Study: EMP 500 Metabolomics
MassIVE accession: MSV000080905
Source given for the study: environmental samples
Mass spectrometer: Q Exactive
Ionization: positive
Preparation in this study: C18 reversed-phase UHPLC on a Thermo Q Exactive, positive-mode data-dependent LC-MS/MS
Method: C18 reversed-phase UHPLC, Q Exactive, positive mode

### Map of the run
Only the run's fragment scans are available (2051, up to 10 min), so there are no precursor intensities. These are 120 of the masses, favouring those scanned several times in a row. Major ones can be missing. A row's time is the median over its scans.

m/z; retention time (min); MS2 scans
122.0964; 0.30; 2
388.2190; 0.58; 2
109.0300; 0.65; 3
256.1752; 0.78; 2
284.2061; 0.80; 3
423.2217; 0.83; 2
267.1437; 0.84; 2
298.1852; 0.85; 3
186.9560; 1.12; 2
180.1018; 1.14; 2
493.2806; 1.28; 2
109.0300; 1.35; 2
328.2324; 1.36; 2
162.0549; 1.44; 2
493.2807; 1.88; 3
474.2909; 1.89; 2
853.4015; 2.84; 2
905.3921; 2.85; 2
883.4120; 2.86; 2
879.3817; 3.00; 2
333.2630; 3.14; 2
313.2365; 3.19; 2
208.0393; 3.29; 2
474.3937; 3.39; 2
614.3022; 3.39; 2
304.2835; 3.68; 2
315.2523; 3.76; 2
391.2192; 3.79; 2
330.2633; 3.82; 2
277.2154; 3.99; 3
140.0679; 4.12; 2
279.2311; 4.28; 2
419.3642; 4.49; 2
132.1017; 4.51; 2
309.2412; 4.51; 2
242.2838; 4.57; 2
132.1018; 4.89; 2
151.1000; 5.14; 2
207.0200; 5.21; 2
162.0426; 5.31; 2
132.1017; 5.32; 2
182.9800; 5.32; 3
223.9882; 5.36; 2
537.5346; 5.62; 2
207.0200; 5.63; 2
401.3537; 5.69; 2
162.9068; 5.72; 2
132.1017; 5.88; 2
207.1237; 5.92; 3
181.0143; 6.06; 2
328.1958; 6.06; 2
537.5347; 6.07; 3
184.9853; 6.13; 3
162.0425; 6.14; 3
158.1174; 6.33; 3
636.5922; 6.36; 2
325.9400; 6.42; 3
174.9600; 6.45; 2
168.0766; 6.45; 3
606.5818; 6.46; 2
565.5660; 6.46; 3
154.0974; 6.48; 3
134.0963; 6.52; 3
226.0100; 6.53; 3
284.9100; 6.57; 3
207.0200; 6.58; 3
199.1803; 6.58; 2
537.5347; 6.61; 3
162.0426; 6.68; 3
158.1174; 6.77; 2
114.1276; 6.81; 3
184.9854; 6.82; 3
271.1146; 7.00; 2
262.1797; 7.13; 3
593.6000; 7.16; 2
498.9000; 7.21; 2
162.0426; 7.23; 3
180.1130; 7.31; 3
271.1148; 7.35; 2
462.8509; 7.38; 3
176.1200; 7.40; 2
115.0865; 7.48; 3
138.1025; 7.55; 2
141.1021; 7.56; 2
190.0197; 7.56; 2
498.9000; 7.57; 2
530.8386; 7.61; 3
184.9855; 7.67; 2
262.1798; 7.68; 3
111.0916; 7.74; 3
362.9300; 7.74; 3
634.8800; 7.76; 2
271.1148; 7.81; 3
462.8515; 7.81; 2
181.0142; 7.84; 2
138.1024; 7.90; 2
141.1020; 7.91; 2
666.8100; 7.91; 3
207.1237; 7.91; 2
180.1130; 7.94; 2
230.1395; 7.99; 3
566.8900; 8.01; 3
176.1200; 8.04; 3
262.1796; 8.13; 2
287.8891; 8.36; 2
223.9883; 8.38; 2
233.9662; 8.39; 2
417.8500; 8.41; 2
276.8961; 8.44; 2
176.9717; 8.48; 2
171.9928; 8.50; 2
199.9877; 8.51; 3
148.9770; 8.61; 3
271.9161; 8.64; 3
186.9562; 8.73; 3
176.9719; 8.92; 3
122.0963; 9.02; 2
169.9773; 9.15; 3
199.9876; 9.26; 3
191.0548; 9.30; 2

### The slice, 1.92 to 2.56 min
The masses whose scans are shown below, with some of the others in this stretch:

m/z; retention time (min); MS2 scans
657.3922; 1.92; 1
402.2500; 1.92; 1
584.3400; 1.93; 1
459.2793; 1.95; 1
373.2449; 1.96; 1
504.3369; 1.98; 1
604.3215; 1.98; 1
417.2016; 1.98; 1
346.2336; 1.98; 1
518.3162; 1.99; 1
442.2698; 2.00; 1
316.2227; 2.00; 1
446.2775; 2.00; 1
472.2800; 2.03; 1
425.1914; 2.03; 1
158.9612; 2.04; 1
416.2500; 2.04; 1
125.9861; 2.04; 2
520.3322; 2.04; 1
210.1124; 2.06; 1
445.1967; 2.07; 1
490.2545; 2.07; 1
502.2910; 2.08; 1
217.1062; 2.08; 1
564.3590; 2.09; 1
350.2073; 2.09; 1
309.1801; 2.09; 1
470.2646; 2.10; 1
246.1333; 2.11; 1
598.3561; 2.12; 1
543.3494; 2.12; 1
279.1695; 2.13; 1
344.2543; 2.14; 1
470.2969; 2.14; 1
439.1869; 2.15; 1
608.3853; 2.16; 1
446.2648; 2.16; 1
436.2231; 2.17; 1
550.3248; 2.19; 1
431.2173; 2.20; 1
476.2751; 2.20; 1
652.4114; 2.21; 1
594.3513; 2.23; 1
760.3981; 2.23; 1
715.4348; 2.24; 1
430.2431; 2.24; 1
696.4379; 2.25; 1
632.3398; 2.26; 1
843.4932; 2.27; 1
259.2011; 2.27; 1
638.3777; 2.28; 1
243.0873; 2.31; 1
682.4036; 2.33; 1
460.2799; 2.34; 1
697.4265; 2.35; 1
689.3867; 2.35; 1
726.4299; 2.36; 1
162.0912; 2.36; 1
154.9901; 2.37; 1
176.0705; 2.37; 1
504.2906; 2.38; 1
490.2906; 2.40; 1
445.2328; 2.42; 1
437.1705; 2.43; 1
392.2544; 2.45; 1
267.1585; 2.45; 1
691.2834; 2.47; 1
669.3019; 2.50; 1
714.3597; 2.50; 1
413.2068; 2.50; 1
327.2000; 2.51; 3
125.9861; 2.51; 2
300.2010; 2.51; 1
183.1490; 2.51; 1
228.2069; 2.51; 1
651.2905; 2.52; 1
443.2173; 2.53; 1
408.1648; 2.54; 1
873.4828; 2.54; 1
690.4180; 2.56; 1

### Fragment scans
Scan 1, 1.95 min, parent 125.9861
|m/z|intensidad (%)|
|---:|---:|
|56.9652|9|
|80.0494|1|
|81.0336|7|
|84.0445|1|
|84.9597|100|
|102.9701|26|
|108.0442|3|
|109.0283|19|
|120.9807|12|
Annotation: Likely calcium adduct ion: CaC3H4NO2+.

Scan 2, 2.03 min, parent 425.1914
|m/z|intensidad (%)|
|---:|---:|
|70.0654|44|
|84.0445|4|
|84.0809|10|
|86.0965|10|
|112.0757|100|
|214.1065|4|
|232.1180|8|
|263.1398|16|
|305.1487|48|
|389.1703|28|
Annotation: C20H29N2O8+; most likely C20H28N2O8 as [M+H]+. No structure assigned.
Ranked candidates for C20H28N2O8 [M+H]+: O=C(O)C(Cc1ccccc1)NC(=O)C1CCCN1CC1(O)OC(CO)C(O)C1O (in silico) 0.12 | O=C(O)C(Cc1ccccc1)NC(=O)C1CCCN1C1OC(CO)C(O)C(O)C1O (in silico) 0.04 | something else 0.84
Annotated peaks: 70.0654 C4H8N+ | 84.0809 C5H10N+ | 86.0965 C5H12N+ | 112.0757 C6H10NO+ | 214.1065 C10H16NO4+ | 232.1180 C10H18NO5+ | 263.1398 C14H19N2O3+ | 305.1487 C16H21N2O4+ | 389.1703 C20H25N2O6+ (2 H2O lost)

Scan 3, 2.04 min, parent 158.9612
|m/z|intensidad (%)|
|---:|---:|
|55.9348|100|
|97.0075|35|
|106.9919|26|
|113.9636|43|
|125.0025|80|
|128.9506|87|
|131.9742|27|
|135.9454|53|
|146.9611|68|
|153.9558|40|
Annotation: Likely inorganic or metal-containing ion.

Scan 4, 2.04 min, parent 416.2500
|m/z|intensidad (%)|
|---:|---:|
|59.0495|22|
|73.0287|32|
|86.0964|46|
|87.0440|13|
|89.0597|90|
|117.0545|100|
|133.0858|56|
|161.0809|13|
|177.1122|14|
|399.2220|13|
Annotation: Ion formula C17H38NO10+; adduct and structure open.
Annotated peaks: 59.0495 C3H7O+ | 73.0287 C3H5O2+ | 87.0440 C4H7O2+ | 89.0597 C4H9O2+ | 117.0545 C5H9O3+ | 133.0858 C6H13O3+ | 161.0809 C7H13O4+ | 177.1122 C8H17O4+ | 399.2220 C17H35O10+ (NH3 lost)

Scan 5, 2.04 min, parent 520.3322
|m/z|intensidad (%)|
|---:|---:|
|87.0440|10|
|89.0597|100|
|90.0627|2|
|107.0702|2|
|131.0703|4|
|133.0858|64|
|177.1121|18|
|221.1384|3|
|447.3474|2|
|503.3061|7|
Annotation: Level 2: undecaethylene glycol | C22H46O12 | [M+NH4]+ | OCCOCCOCCOCCOCCOCCOCCOCCOCCOCCOCCO.
Annotated peaks: 87.0440 C4H7O2+ | 89.0597 C4H9O2+ from *CCOCCO | 131.0703 C6H11O3+ | 133.0858 C6H13O3+ from *CCOCCOCCO | 177.1121 C8H17O4+ from *CCOCCOCCOCCO | 221.1384 C10H21O5+ from *CCOCCOCCOCCOCCO | 503.3061 C22H47O12+ (NH3 lost)

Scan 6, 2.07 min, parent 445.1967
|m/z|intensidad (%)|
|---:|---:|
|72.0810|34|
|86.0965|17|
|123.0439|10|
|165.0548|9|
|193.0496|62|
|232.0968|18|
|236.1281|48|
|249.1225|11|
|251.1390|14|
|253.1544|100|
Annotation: Best ion formula, uncertain: C23H29N2O7+.
Annotated peaks: 72.0810 C4H10N+ | 86.0965 C5H12N+ | 123.0439 C7H7O2+ | 165.0548 C9H9O3+ | 193.0496 C10H9O4+ | 232.0968 C13H14NO3+ | 236.1281 C13H18NO3+ | 249.1225 C13H17N2O3+ | 251.1390 C13H19N2O3+ | 253.1544 C13H21N2O3+

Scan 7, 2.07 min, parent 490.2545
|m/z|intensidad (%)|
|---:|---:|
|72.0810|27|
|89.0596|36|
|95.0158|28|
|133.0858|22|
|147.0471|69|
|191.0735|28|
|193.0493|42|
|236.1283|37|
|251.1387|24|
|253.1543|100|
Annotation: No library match. Formula: undetermined. By mass alone: 89.0596 C4H9O2+, 72.0810 C4H10N+.

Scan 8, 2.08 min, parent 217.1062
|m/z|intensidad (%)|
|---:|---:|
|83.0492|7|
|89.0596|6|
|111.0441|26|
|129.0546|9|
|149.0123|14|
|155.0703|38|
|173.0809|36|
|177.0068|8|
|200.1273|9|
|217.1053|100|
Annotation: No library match. Formula candidates: C10H17O5+, score 0.87. If right, neutral C10H16O5, [M+H]+. Under C10H17O5+: assigned ions: 173.0809 C8H13O4+, 155.0703 C8H11O3+, 129.0546 C6H9O3+, 111.0441 C6H7O2+, 89.0596 C4H9O2+, 83.0492 C5H7O+.

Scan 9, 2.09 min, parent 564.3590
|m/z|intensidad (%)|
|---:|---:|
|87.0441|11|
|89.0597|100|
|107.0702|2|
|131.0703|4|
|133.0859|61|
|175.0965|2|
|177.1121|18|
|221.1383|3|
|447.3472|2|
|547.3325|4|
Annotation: Neutral formula C24H50O13 ([M+NH4]+); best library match dodecaethylene glycol, SMILES O(CCO)CCOCCOCCOCCOCCOCCOCCOCCOCCOCCOCCO.
Annotated peaks: 87.0441 C4H7O2+ | 89.0597 C4H9O2+ from *CCOCCO | 131.0703 C6H11O3+ | 133.0859 C6H13O3+ from *CCOCCOCCO | 175.0965 C8H15O4+ | 177.1121 C8H17O4+ from *CCOCCOCCOCCO | 221.1383 C10H21O5+ from *CCOCCOCCOCCOCCO | 547.3325 C24H51O13+ (NH3 lost)

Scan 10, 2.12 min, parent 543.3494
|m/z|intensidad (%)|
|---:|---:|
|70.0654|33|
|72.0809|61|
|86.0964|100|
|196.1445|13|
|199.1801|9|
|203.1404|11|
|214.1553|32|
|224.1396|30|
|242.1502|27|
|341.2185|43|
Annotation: Best ion formula, uncertain: C25H47N6O7+.
Annotated peaks: 70.0654 C4H8N+ | 72.0809 C4H10N+ | 86.0964 C5H12N+ | 196.1445 C10H18N3O+ | 199.1801 C11H23N2O+ | 214.1553 C10H20N3O2+ | 224.1396 C11H18N3O2+ | 242.1502 C11H20N3O3+ | 341.2185 C16H29N4O4+

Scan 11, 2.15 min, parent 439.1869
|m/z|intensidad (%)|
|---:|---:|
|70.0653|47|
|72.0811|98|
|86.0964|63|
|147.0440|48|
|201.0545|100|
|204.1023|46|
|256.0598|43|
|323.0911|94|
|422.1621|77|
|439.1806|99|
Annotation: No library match. Formula: undetermined. Mass differences fit NH3 to 422.1621. By mass alone: 86.0964 C5H12N+, 72.0811 C4H10N+, 70.0653 C4H8N+.

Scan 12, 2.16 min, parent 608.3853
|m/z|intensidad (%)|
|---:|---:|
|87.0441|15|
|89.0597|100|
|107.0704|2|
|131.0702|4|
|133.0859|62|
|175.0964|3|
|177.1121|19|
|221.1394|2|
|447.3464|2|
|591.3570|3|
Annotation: [M+NH4]+ of C26H54O14. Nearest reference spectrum HO-PEG13-OH, OCCOCCOCCOCCOCCOCCOCCOCCOCCOCCOCCOCCOCCO; the fit is partial, so an isomer is as likely.
Annotated peaks: 87.0441 C4H7O2+ | 89.0597 C4H9O2+ | 133.0859 C6H13O3+ | 177.1121 C8H17O4+ | 221.1394 C10H21O5+

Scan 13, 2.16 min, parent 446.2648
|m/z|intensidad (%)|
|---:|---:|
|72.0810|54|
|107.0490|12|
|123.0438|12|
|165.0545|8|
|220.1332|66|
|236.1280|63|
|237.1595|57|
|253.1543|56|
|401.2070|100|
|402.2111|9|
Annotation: Best ion formula, uncertain: C24H36N3O5+.
Annotated peaks: 72.0810 C4H10N+ | 107.0490 C7H7O+ | 123.0438 C7H7O2+ | 165.0545 C9H9O3+ | 220.1332 C13H18NO2+ | 236.1280 C13H18NO3+ | 237.1595 C13H21N2O2+ | 253.1543 C13H21N2O3+ | 401.2070 C22H29N2O5+ (C2H7N lost)

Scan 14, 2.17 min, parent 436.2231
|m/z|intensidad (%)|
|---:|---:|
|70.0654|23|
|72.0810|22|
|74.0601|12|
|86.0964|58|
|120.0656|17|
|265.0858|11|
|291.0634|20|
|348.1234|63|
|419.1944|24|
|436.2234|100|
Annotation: C25H30N3O4+; most likely C25H29N3O4 as [M+H]+. No structure assigned.
Ranked candidates for C25H29N3O4 [M+H]+: Cadabicine, O=C1C=Cc2ccc(O)c(c2)Oc2ccc(cc2)C=CC(=O)NCCCNCCCCN1 0.22 | O=C1C=Cc2ccc(cc2)Oc2cc(ccc2O)C=CC(=O)NCCCNCCCCN1 (in silico) 0.06 | something else 0.72
Annotated peaks: 70.0654 C4H8N+ | 72.0810 C4H10N+ | 74.0601 C3H8NO+ | 86.0964 C5H12N+ | 120.0656 C4H10NO3+ | 265.0858 C17H13O3+ | 291.0634 C16H9N3O3+• | 348.1234 C21H18NO4+ (C4H12N2 lost) | 419.1944 C25H27N2O4+ (NH3 lost) | 436.2234 C25H30N3O4+ precursor

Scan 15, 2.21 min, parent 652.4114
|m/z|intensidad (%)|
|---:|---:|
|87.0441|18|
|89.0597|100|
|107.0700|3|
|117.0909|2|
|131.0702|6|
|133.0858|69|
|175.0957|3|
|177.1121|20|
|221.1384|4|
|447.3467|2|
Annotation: Formula C28H58O15, ion [M+NH4]+. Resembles HO-PEG14-OH (C(COCCOCCOCCOCCOCCOCCOCCOCCO)OCCOCCOCCOCCOCCO) but not peak for peak; possibly an isomer.
Annotated peaks: 87.0441 C4H7O2+ | 89.0597 C4H9O2+ | 117.0909 C6H13O2+ | 131.0702 C6H11O3+ | 133.0858 C6H13O3+ | 175.0957 C8H15O4+ | 177.1121 C8H17O4+ | 221.1384 C10H21O5+

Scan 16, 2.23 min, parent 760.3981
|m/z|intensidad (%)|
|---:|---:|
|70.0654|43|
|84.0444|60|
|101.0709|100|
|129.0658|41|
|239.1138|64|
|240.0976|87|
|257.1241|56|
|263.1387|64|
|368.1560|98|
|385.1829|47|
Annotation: Best ion formula, uncertain: C35H54N9O10+.
Ranked candidates: CCC(C)C(NC(=O)C(CCC(N)=O)NC(=O)C(N)CCC(N)=O)C(=O)NC(CCC(N)=O)C(=O)NC(Cc1ccccc1)C(=O)N1CCCC1C(=O)O as [M+H]+ (in silico) 0.09 | CC(=O)NC(CO)C(=O)NC(CCC(N)=O)C(=O)NC(CC(N)=O)C(=O)NC(Cc1ccccc1)C(O)CC(=O)NC(C(=O)NC(C(N)=O)C(C)C)C(C)C as [M+H-H2O]+ 0.04 | something else 0.87
Annotated peaks: 70.0654 C4H8N+ | 84.0444 C4H6NO+ | 101.0709 C4H9N2O+ | 129.0658 C5H9N2O2+ | 240.0976 C10H14N3O4+ | 263.1387 C14H19N2O3+

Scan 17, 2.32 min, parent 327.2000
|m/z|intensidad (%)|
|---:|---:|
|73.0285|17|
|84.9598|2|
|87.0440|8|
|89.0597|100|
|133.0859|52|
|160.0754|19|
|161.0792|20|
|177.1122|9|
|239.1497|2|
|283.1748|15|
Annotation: heptaethylene glycol, OCCOCCOCCOCCOCCOCCOCCO or a close isomer (C14H30O8, [M+H]+).
Ranked candidates for C14H30O8 [M+H]+: heptaethylene glycol, OCCOCCOCCOCCOCCOCCOCCO 0.47 | something else 0.53
Annotated peaks: 73.0285 C3H5O2+ | 87.0440 C4H7O2+ | 89.0597 C4H9O2+ | 133.0859 C6H13O3+ | 177.1122 C8H17O4+ | 283.1748 C12H27O7+ (C2H4O lost)

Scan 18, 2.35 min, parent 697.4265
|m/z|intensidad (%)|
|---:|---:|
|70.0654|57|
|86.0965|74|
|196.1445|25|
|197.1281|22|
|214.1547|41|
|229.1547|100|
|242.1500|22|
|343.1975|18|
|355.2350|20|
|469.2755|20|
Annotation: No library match. Formula: undetermined. By mass alone: 86.0965 C5H12N+, 70.0654 C4H8N+.

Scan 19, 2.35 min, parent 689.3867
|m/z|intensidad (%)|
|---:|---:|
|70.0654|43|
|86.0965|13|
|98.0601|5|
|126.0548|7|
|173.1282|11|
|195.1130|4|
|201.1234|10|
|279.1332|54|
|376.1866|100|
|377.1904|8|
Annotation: C34H53N6O9+; most likely C34H52N6O9 as [M+H]+. No structure assigned.
Annotated peaks: 70.0654 C4H8N+ | 86.0965 C5H12N+ | 98.0601 C5H8NO+ | 126.0548 C6H8NO2+ | 173.1282 C8H17N2O2+ | 201.1234 C9H17N2O3+ | 279.1332 C14H19N2O4+ | 376.1866 C19H26N3O5+

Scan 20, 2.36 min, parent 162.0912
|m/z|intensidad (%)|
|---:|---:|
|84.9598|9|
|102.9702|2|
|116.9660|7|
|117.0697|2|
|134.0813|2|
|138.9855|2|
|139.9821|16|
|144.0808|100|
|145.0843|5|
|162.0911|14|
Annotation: Likely Indole-3-ethanol, OCCc1c[nH]c2ccccc12 (C10H11NO, [M+H]+).
Ranked candidates for C10H11NO [M+H]+: Indole-3-ethanol, OCCc1c[nH]c2ccccc12 0.73 | something else 0.27
Annotated peaks: 144.0808 C10H10N+ (H2O lost) | 162.0911 C10H12NO+ precursor

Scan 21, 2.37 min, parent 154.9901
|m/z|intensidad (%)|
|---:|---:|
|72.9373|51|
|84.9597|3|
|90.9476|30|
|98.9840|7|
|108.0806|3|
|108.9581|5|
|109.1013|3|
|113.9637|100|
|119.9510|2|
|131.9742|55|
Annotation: Likely inorganic or metal-containing ion.

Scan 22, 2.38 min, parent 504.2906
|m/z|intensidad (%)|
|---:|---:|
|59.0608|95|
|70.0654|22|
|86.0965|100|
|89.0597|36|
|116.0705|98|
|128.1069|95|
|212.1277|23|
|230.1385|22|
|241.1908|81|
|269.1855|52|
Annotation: C23H42N3O9+; most likely C23H41N3O9 as [M+H]+. No structure assigned. Class: Carboxylic acids and derivatives.
Annotated peaks: 59.0608 C2H7N2+ | 70.0654 C4H8N+ | 86.0965 C5H12N+ | 89.0597 C4H9O2+ | 116.0705 C5H10NO2+ | 128.1069 C7H14NO+ | 212.1277 C11H18NO3+ | 230.1385 C11H20NO4+ | 241.1908 C13H25N2O2+ | 269.1855 C14H25N2O3+

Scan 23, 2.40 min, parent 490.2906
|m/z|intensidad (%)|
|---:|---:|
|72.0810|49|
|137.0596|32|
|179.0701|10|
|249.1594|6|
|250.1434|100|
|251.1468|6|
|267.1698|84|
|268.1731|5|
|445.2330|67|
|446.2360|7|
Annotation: Best ion formula, uncertain: C26H40N3O6+.
Annotated peaks: 72.0810 C4H10N+ | 137.0596 C8H9O2+ | 179.0701 C10H11O3+ | 249.1594 C14H21N2O2+ | 250.1434 C14H20NO3+ | 267.1698 C14H23N2O3+ | 445.2330 C24H33N2O6+ (C2H7N lost)

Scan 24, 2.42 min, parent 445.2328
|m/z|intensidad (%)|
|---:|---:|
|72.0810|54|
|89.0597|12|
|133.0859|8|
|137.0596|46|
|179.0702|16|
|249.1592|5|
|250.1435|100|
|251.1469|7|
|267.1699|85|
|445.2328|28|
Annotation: Tentatively JBIR-94, COc1cc(CCC(=O)NCCCCNC(=O)CCc2ccc(O)c(OC)c2)ccc1O (C24H32N2O6, [M+H]+).
Ranked candidates for C24H32N2O6 [M+H]+: JBIR-94, COc1cc(CCC(=O)NCCCCNC(=O)CCc2ccc(O)c(OC)c2)ccc1O 0.69 | something else 0.31
Annotated peaks: 72.0810 C4H10N+ | 137.0596 C8H9O2+ | 179.0702 C10H11O3+ | 249.1592 C14H21N2O2+ | 250.1435 C14H20NO3+ | 267.1699 C14H23N2O3+ | 445.2328 C24H33N2O6+ precursor

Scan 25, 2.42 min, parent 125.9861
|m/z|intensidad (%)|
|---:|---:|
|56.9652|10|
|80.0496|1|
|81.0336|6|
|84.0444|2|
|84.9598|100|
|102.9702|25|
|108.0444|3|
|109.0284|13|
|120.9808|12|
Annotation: Likely calcium adduct ion: CaC3H4NO2+.

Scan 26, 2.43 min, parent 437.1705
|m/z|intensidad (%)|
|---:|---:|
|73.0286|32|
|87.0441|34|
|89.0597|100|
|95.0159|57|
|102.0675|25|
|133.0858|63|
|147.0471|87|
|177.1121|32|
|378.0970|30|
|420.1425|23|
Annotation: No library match. Formula: undetermined. Mass differences fit C3H9N to 378.0970. By mass alone: 89.0597 C4H9O2+, 87.0441 C4H7O2+, 73.0286 C3H5O2+.

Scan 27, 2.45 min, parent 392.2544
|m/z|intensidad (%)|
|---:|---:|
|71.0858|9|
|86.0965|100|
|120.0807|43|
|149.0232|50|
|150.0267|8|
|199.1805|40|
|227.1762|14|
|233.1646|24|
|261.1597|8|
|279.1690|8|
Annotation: [M+H]+ of C21H33N3O4; a weak lead is Leu-Leu-Phe, CC(C)CC(N)C(=O)NC(CC(C)C)C(=O)NC(Cc1ccccc1)C(=O)O or something close to it.
Ranked candidates for C21H33N3O4 [M+H]+: Leu-Leu-Phe, CC(C)CC(N)C(=O)NC(CC(C)C)C(=O)NC(Cc1ccccc1)C(=O)O 0.23 | Leu-Ile-Phe, CCC(C)C(NC(=O)C(N)CC(C)C)C(=O)NC(Cc1ccccc1)C(=O)O 0.10 | Ile-Leu-Phe, CCC(C)C(N)C(=O)NC(CC(C)C)C(=O)NC(Cc1ccccc1)C(=O)O 0.06 | Ile-Ile-Phe, CCC(C)C(N)C(=O)NC(C(=O)NC(Cc1ccccc1)C(=O)O)C(C)CC 0.06 | something else 0.55
Annotated peaks: 71.0858 C5H11+ | 86.0965 C5H12N+ | 120.0807 C8H10N+ | 149.0232 C8H5O3+ | 199.1805 C11H23N2O+ | 227.1762 C12H23N2O2+ | 233.1646 C14H21N2O+ | 261.1597 C15H21N2O2+ | 279.1690 C15H23N2O3+

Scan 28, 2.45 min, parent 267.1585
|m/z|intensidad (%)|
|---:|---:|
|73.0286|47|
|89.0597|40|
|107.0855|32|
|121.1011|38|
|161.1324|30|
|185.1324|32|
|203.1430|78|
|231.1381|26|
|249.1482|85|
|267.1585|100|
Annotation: Ion formula C15H23O4+; adduct and structure open.
Annotated peaks: 73.0286 C3H5O2+ | 107.0855 C8H11+ | 121.1011 C9H13+ | 161.1324 C12H17+ | 185.1324 C14H17+ | 203.1430 C14H19O+ (CH2O2 + H2O lost) | 231.1381 C15H19O2+ (2 H2O lost) | 249.1482 C15H21O3+ (H2O lost) | 267.1585 C15H23O4+ precursor

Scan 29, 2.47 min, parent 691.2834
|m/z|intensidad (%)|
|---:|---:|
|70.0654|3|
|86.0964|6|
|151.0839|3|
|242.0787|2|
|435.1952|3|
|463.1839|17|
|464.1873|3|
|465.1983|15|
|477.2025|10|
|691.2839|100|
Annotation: Best ion formula, uncertain: C35H44N2NaO11+. Another ion of the same compound would help confirm this.
Annotated peaks: 70.0654 C4H8N+ | 86.0964 C5H12N+ | 151.0839 C6H12N2NaO+ | 242.0787 C12H13NNaO3+ | 465.1983 C24H30N2NaO6+ | 691.2839 C35H44N2NaO11+ precursor

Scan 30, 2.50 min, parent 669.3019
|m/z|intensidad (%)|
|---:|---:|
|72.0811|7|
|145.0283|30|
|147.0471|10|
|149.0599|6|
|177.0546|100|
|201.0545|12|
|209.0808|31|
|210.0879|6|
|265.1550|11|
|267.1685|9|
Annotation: Best ion formula, uncertain: C35H45N2O11+.
Annotated peaks: 72.0811 C4H10N+ | 145.0283 C9H5O2+ | 149.0599 C9H9O2+ | 177.0546 C10H9O3+ | 201.0545 C12H9O3+ | 209.0808 C11H13O4+ | 265.1550 C14H21N2O3+

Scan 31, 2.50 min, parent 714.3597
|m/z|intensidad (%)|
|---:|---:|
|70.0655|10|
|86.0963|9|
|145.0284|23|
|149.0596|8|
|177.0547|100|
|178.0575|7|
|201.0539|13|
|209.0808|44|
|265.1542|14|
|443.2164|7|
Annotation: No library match. Formula: undetermined. By mass alone: 86.0963 C5H12N+, 70.0655 C4H8N+.

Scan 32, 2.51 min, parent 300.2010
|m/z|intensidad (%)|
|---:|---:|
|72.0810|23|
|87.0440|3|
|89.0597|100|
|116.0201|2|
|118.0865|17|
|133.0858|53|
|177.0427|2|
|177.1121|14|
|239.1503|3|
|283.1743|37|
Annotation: Ion formula C12H30NO7+; adduct and structure open.
Annotated peaks: 89.0597 C4H9O2+ | 133.0858 C6H13O3+ | 283.1743 C12H27O7+ (NH3 lost)

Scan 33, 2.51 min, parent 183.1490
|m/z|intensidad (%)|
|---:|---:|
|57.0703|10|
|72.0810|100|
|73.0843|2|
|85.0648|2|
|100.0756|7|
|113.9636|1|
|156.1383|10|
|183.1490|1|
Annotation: Ion formula C10H19N2O+; adduct and structure open.
Annotated peaks: 57.0703 C4H9+ | 72.0810 C4H10N+ | 100.0756 C5H10NO+ (C5H9N lost) | 156.1383 C9H18NO+ (HCN lost) | 183.1490 C10H19N2O+ precursor

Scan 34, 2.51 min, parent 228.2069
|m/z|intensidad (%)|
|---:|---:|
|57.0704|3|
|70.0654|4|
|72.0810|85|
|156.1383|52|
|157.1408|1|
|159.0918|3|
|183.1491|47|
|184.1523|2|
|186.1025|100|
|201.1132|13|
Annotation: Ion formula C12H26N3O+; adduct and structure open. A better scan would help confirm this.
Annotated peaks: 70.0654 C4H8N+ | 72.0810 C4H10N+ | 156.1383 C9H18NO+ (C3H8N2 lost) | 183.1491 C10H19N2O+ (C2H7N lost)

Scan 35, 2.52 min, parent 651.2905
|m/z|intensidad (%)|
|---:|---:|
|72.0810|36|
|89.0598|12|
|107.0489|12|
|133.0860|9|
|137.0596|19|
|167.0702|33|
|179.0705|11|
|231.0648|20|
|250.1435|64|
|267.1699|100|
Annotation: Best ion formula, uncertain: C35H43N2O10+.
Annotated peaks: 72.0810 C4H10N+ | 107.0489 C7H7O+ | 137.0596 C8H9O2+ | 167.0702 C9H11O3+ | 179.0705 C10H11O3+ | 231.0648 C13H11O4+ | 250.1435 C14H20NO3+ | 267.1699 C14H23N2O3+

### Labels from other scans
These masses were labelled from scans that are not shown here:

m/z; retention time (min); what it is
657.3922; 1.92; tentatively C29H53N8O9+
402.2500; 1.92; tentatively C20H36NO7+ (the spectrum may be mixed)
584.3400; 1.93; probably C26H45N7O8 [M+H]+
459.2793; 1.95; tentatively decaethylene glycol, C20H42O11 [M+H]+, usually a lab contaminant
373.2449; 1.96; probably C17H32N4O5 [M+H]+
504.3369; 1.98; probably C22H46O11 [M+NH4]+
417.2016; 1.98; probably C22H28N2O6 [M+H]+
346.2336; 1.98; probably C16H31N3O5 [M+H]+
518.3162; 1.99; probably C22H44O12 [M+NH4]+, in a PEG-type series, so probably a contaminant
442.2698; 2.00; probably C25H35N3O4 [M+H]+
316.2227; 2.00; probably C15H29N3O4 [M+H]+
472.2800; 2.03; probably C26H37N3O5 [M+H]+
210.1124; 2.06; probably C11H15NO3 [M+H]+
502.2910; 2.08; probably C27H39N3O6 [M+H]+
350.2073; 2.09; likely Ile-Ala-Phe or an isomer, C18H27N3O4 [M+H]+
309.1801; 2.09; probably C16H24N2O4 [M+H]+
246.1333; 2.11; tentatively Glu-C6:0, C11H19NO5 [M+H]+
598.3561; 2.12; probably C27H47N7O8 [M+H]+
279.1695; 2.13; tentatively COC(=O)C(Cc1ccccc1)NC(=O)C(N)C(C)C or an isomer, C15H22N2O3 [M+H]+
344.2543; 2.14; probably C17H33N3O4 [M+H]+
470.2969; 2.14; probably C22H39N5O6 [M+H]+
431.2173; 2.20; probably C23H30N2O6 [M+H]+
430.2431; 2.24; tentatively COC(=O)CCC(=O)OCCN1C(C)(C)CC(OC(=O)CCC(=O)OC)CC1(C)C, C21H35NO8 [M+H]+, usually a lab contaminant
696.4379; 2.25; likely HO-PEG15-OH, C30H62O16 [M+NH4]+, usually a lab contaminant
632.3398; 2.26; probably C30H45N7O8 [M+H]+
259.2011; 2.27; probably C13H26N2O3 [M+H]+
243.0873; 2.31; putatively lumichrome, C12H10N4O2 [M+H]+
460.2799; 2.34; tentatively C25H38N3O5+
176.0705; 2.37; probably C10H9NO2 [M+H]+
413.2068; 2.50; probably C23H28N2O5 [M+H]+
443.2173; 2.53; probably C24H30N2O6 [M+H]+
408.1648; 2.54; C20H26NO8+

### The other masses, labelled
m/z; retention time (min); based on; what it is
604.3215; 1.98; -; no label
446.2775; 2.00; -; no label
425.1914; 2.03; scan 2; probably C20H28N2O8 [M+H]+
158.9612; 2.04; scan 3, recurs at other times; probably an inorganic or metal-containing ion (perhaps background, or a peak's tail)
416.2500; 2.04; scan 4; C17H38NO10+
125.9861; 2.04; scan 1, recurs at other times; probably a calcium adduct ion (perhaps background, or a peak's tail)
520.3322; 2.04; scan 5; putatively undecaethylene glycol, C22H46O12 [M+NH4]+, usually a lab contaminant
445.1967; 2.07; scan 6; tentatively C23H29N2O7+
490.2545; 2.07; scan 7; no label
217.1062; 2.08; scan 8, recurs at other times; no label (perhaps background, or a peak's tail)
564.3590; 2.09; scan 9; putatively dodecaethylene glycol, C24H50O13 [M+NH4]+, usually a lab contaminant
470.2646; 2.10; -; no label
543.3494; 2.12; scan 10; tentatively C25H47N6O7+
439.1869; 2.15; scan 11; no label
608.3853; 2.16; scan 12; tentatively HO-PEG13-OH or an isomer, C26H54O14 [M+NH4]+, usually a lab contaminant
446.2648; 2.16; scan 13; tentatively C24H36N3O5+
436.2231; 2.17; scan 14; probably C25H29N3O4 [M+H]+
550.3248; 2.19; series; probably a PEG-type polymer or detergent, in a series 44.026 Da apart in neutral mass
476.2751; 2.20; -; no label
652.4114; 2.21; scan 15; tentatively HO-PEG14-OH or an isomer, C28H58O15 [M+NH4]+, usually a lab contaminant
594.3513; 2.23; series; probably a PEG-type polymer or detergent, in a series 44.026 Da apart in neutral mass
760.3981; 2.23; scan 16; tentatively C35H54N9O10+
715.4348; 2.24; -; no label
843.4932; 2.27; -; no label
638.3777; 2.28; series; probably a PEG-type polymer or detergent, in a series 44.026 Da apart in neutral mass
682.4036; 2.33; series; probably a PEG-type polymer or detergent, in a series 44.026 Da apart in neutral mass
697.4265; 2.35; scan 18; no label
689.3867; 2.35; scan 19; probably C34H52N6O9 [M+H]+
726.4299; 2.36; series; probably a PEG-type polymer or detergent, in a series 44.026 Da apart in neutral mass
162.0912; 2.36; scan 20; likely Indole-3-ethanol, C10H11NO [M+H]+
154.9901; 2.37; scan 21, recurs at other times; probably an inorganic or metal-containing ion (perhaps background, or a peak's tail)
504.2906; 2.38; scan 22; probably C23H41N3O9 [M+H]+
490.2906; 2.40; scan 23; tentatively C26H40N3O6+
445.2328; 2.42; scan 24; tentatively JBIR-94, C24H32N2O6 [M+H]+
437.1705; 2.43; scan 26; no label
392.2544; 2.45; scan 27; tentatively Leu-Leu-Phe or an isomer, C21H33N3O4 [M+H]+
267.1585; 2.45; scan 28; C15H23O4+
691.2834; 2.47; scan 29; tentatively C35H44N2NaO11+
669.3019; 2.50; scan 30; tentatively C35H45N2O11+
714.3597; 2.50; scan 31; no label
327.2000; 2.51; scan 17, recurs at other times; heptaethylene glycol or an isomer, C14H30O8 [M+H]+, usually a lab contaminant (perhaps background, or a peak's tail)
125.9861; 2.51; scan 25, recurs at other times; probably a calcium adduct ion (perhaps background, or a peak's tail)
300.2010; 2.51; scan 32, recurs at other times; C12H30NO7+ (perhaps background, or a peak's tail)
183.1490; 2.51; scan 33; C10H19N2O+
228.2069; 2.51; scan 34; probably C12H26N3O+
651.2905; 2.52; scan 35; tentatively C35H43N2O10+
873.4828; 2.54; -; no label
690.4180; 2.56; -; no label